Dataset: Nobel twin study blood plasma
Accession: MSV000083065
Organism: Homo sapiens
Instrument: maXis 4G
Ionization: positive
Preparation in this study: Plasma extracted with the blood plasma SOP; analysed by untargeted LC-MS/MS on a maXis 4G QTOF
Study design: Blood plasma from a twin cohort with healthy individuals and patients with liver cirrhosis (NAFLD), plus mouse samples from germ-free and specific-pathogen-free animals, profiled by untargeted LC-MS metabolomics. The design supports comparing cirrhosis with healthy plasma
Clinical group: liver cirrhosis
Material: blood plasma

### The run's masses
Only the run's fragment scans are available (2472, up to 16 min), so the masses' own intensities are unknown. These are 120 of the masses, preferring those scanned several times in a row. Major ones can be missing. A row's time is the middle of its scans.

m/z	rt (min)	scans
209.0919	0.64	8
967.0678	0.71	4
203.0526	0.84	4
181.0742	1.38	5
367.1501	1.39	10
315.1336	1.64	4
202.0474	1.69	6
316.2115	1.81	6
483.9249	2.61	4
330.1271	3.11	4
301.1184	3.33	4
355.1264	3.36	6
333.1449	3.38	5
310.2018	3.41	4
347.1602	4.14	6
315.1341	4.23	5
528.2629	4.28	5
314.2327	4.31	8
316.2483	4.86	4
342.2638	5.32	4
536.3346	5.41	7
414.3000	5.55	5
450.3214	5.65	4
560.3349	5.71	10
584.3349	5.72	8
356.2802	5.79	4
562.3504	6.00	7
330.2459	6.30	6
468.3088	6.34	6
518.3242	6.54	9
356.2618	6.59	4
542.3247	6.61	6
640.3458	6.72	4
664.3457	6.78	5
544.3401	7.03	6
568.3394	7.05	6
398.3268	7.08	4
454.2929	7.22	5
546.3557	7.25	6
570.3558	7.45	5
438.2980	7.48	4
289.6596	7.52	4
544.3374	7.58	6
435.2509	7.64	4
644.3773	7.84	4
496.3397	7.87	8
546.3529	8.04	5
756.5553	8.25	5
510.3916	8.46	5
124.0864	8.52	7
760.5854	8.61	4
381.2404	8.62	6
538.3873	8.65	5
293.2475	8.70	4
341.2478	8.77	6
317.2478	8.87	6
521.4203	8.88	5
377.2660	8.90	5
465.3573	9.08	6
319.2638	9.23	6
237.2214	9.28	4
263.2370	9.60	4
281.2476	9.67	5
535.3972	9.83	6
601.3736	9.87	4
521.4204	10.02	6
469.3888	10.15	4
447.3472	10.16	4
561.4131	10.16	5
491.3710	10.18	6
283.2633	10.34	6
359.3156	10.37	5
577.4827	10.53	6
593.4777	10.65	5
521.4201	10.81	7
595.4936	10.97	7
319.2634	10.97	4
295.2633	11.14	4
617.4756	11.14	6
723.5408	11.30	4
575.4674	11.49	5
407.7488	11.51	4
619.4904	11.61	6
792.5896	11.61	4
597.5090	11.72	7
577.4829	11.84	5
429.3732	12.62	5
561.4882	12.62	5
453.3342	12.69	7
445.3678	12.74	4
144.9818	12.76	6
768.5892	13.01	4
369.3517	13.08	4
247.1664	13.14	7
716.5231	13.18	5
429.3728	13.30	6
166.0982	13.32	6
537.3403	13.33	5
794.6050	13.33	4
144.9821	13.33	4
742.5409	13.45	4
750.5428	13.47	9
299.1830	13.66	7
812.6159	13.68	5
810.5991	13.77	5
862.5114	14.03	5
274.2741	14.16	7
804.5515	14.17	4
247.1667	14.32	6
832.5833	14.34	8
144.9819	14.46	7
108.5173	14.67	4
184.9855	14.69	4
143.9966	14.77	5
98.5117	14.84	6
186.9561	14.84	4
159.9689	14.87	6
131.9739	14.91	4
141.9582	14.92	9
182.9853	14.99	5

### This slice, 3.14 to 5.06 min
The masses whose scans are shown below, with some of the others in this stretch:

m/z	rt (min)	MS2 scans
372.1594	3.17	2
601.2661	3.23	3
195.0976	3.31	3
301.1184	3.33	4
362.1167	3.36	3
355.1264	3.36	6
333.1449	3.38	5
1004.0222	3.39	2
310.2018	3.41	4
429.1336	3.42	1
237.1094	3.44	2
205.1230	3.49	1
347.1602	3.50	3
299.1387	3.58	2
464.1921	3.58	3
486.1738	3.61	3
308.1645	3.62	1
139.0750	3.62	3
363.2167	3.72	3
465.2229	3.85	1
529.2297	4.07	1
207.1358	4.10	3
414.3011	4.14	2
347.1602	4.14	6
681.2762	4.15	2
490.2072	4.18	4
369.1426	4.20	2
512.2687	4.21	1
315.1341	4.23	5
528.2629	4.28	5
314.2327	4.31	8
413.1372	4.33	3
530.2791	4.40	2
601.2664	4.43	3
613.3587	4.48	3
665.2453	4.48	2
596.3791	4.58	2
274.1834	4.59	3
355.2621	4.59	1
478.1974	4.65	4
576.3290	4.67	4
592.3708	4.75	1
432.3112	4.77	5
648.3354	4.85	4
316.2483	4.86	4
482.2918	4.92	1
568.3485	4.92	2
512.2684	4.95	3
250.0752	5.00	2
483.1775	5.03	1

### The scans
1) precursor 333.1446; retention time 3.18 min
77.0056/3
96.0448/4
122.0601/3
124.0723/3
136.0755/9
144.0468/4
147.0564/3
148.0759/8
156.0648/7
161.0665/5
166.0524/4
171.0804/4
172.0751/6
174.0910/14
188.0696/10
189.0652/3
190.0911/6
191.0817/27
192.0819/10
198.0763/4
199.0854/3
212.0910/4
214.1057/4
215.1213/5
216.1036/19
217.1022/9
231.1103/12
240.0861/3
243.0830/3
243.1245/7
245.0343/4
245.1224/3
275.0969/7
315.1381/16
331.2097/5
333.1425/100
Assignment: Tentative composition C17H21N2O5+.
Peak formulas, by exact mass:
96.0448: C5H6NO+
122.0601: C7H8NO+
136.0755: C8H10NO+
148.0759: C9H10NO+
156.0648: C7H10NO3+
166.0524: C11H6N2+•
171.0804: C12H11O+
172.0751: C11H10NO+
174.0910: C11H12NO+
188.0696: C11H10NO2+
189.0652: C10H9N2O2+
191.0817: C10H11N2O2+
198.0763: C9H12NO4+
199.0854: C12H11N2O+
212.0910: C10H14NO4+
240.0861: C11H14NO5+ (loss of C6H7N)
243.1245: C15H17NO2+•
333.1425: C17H21N2O5+ (precursor)

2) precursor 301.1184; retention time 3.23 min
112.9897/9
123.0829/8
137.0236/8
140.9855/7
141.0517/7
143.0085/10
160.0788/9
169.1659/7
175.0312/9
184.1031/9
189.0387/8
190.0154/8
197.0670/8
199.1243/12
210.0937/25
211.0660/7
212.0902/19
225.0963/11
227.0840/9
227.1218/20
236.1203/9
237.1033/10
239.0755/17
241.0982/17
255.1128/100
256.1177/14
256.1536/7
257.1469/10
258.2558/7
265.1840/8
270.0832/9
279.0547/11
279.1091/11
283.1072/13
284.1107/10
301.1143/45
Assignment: Ion C16H17N2O4+, likely [M+H]+ of C16H16N2O4; structure open.

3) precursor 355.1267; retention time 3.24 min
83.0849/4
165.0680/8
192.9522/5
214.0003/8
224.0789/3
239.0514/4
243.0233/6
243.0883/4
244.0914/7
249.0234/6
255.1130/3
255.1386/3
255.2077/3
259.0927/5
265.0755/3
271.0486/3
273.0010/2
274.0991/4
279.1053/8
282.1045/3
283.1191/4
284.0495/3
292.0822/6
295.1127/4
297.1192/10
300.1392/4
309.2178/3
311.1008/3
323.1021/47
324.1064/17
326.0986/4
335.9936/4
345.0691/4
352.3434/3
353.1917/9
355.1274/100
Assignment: Tentative composition C17H20N2NaO5+. Another ion of the same compound would help confirm this.

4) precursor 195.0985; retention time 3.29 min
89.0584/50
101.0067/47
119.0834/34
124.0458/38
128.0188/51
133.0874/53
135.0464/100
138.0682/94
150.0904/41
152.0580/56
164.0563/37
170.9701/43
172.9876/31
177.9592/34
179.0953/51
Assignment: Tentative composition C9H16NaO3+. This scan alone may not settle the call.

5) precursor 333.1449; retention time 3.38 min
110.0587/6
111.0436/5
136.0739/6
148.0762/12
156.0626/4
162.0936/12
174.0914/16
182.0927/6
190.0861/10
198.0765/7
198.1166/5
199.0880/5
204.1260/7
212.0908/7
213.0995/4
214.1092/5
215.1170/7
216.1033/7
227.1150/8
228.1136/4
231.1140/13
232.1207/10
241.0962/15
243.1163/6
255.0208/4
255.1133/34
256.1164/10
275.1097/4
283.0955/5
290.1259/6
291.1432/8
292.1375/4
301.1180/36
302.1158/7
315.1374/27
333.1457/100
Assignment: Tentative composition C17H21N2O5+.

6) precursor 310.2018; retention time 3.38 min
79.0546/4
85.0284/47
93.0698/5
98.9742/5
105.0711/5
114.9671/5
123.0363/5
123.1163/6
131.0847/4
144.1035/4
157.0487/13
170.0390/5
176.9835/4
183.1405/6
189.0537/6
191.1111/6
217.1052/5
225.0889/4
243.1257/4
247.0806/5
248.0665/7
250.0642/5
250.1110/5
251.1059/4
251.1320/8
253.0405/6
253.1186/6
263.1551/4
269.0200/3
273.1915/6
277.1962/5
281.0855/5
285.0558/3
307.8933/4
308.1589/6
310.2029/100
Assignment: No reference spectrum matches. Candidate ion formulas, none certain: C17H28NO4+ 0.09. Low-mass fragments fit 131.0847 C10H11+, 123.1163 C9H15+, 93.0698 C7H9+, 85.0284 C4H5O2+, 79.0546 C6H7+.

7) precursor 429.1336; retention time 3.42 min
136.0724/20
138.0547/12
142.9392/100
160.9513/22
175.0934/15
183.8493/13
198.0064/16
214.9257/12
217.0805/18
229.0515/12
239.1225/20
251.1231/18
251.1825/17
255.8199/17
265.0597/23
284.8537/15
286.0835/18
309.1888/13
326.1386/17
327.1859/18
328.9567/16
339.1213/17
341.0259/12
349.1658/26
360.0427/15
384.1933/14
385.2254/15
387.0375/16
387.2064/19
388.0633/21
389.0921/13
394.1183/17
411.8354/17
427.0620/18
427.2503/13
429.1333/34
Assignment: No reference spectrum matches. No formula scored well. Precursor loses HPO3 to 349.1658. Low-mass fragments fit 138.0547 C7H8NO2+.

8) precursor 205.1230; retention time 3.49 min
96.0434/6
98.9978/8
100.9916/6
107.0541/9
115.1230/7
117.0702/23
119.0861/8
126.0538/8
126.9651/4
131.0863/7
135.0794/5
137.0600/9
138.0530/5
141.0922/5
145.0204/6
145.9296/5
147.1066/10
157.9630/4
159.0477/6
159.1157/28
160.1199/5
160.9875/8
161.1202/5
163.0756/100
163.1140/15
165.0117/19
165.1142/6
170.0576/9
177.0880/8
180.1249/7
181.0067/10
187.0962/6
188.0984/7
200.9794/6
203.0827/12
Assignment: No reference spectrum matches. No formula scored well. Precursor loses C3H6 to 163.0756. Low-mass fragments fit 115.1230 C6H15N2+.

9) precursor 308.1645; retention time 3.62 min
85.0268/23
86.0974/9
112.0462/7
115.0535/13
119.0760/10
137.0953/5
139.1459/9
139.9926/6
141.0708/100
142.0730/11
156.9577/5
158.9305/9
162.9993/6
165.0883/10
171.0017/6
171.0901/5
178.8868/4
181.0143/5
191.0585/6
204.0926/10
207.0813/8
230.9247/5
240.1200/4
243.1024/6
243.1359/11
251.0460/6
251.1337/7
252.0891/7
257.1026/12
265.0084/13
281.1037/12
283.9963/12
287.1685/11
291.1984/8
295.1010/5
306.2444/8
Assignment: Tentative composition C20H22NO2+.

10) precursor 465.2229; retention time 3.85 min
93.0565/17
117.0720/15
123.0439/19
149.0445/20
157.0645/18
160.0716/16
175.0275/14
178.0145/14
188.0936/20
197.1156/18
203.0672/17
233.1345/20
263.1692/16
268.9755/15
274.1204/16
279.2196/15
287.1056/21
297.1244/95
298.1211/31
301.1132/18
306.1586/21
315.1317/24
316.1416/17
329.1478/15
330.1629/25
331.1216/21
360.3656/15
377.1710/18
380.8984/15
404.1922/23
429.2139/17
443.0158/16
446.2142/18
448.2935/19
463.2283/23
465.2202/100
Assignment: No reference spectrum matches. No formula scored well. Low-mass fragments fit 149.0445 C5H9O5+, 123.0439 C7H7O2+.

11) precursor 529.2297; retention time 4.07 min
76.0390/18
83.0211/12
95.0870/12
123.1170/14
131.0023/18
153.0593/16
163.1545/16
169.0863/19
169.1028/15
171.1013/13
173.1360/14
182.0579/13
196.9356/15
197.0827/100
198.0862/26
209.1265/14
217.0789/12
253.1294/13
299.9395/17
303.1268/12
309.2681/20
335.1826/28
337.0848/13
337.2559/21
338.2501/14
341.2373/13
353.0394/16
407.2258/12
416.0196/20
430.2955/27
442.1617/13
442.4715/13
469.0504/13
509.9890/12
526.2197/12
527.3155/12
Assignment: Tentative composition C25H37O12+. Another ion of the same compound would help confirm this. Some main peaks are unassigned, so the spectrum may be mixed.

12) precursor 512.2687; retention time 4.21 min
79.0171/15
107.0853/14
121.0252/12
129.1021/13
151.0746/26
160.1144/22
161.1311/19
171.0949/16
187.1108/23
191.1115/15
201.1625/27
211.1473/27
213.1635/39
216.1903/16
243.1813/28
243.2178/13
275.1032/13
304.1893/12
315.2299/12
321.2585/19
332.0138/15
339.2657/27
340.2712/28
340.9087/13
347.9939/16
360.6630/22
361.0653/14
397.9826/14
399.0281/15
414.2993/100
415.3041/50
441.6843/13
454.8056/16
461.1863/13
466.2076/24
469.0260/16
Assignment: Tentative composition C26H42NO7S+. This scan alone may not settle the call.

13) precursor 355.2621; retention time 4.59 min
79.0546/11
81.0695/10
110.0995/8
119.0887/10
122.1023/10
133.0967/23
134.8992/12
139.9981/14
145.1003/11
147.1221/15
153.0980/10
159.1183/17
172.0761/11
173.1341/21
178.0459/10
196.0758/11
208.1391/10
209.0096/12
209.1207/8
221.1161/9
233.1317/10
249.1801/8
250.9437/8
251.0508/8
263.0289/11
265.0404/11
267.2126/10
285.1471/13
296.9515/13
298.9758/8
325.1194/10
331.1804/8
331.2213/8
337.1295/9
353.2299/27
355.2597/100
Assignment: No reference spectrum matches. No formula scored well. Low-mass fragments fit 133.0967 C5H13N2O2+, 81.0695 C6H9+, 79.0546 C6H7+.

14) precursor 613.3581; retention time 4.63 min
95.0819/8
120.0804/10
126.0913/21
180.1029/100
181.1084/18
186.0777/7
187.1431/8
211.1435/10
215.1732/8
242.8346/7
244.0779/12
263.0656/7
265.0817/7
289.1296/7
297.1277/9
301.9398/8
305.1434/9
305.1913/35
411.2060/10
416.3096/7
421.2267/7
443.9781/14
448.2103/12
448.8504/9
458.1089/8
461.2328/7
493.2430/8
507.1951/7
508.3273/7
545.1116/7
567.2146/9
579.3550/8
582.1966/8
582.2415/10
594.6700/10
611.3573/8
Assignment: Tentative composition C33H49N4O7+. This scan alone may not settle the call.

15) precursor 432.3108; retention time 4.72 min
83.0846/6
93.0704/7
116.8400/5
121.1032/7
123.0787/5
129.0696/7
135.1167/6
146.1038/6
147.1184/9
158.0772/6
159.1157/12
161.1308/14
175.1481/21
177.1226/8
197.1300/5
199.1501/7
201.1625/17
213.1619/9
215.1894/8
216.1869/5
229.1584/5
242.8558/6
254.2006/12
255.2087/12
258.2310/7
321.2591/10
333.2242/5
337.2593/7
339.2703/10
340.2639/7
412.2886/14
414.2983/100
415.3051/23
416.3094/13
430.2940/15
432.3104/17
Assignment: Ion formula C26H42NO4+; adduct and structure open.
Peak formulas, by exact mass:
83.0846: C6H11+
93.0704: C7H9+
129.0696: C10H9+
135.1167: C10H15+
159.1157: C12H15+
175.1481: C13H19+
201.1625: C15H21+
229.1584: C16H21O+
414.2983: C26H40NO3+ (loss of H2O)
432.3104: C26H42NO4+ (precursor)

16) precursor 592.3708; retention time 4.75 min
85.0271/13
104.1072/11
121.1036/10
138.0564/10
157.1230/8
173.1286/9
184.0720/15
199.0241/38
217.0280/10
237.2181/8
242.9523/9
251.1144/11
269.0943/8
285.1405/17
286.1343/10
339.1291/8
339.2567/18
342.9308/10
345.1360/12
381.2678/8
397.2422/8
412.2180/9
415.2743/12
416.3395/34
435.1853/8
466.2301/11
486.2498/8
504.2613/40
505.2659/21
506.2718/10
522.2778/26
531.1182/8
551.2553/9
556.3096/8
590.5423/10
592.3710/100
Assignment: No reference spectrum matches. No formula scored well. Low-mass fragments fit 173.1286 C8H17N2O2+, 104.1072 C5H14NO+.

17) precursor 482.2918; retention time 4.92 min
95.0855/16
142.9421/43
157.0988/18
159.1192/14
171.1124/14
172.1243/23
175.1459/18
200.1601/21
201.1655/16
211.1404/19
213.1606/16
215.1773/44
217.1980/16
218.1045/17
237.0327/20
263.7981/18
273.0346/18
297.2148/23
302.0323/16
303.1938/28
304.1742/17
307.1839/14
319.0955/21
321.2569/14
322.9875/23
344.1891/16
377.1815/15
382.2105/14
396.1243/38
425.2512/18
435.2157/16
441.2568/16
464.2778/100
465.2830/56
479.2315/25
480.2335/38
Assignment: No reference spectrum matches. No formula scored well. Low-mass fragments fit 171.1124 C8H15N2O2+, 95.0855 C7H11+.

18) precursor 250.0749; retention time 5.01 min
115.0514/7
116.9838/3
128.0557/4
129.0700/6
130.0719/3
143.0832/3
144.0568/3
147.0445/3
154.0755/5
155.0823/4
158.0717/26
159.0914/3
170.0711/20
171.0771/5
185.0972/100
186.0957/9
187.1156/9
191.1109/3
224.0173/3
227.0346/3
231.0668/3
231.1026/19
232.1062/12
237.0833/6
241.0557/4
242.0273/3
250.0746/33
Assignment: Reads as calcium adduct ion (CaC11H16NO3+).

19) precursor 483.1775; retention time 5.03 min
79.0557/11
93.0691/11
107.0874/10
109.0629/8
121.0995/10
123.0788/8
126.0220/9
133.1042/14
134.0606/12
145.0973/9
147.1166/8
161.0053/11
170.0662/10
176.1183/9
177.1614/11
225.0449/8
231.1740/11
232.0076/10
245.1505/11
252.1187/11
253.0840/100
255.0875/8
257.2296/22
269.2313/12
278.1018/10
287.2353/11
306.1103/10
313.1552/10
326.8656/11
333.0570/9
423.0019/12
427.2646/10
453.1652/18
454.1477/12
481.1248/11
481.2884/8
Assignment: Tentative composition C28H28NaO6+. Another ion of the same compound would help confirm this.

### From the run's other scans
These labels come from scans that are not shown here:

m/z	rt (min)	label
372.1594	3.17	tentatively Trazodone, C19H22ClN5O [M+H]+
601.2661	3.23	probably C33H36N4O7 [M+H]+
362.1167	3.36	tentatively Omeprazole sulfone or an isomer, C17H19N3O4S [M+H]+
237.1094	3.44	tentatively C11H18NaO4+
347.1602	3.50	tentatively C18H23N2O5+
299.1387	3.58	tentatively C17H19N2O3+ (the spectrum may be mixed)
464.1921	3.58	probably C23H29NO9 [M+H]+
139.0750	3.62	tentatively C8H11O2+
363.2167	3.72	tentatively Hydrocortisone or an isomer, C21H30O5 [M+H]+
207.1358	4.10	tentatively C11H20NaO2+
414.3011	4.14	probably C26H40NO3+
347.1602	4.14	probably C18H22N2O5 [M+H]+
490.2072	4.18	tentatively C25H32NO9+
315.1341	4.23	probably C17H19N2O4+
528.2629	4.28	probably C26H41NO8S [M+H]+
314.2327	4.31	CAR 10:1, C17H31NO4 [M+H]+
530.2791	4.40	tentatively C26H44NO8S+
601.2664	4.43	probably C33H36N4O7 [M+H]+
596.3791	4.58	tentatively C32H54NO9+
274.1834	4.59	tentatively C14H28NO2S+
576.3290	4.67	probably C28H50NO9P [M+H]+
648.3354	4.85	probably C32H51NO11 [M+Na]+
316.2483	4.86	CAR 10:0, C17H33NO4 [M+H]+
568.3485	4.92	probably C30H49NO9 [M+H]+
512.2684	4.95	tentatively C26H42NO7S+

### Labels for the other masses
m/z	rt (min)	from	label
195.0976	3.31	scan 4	tentatively C9H16NaO3+
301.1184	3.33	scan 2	probably C16H16N2O4 [M+H]+
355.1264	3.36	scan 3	tentatively C17H20N2NaO5+
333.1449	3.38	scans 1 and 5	tentatively C17H21N2O5+
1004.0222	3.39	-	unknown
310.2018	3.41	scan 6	unknown
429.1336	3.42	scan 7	unknown
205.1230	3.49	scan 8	unknown
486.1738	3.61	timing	probably [M+Na]+ of the molecule that gives 464.1921 (C23H29NO9)
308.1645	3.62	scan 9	tentatively C20H22NO2+
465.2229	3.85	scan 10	unknown
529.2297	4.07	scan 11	tentatively C25H37O12+ (the spectrum may be mixed)
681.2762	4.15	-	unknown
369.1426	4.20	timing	probably [M+Na]+ of the molecule that gives 347.1602 (C18H22N2O5)
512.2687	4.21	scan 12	tentatively C26H42NO7S+
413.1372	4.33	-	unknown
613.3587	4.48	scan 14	tentatively C33H49N4O7+
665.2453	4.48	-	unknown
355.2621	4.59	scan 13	unknown
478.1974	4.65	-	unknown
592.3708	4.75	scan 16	unknown
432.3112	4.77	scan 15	C26H42NO4+
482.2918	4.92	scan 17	unknown
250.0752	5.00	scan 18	probably a calcium adduct ion
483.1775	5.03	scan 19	tentatively C28H28NaO6+

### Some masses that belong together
- At 3.58 min, 2 masses probably come from one molecule, C23H29NO9: 464.1921 [M+H]+ and 486.1738 [M+Na]+.
- At 4.14 min, 2 masses probably come from one molecule, C18H22N2O5: 347.1602 [M+H]+ and 369.1426 [M+Na]+.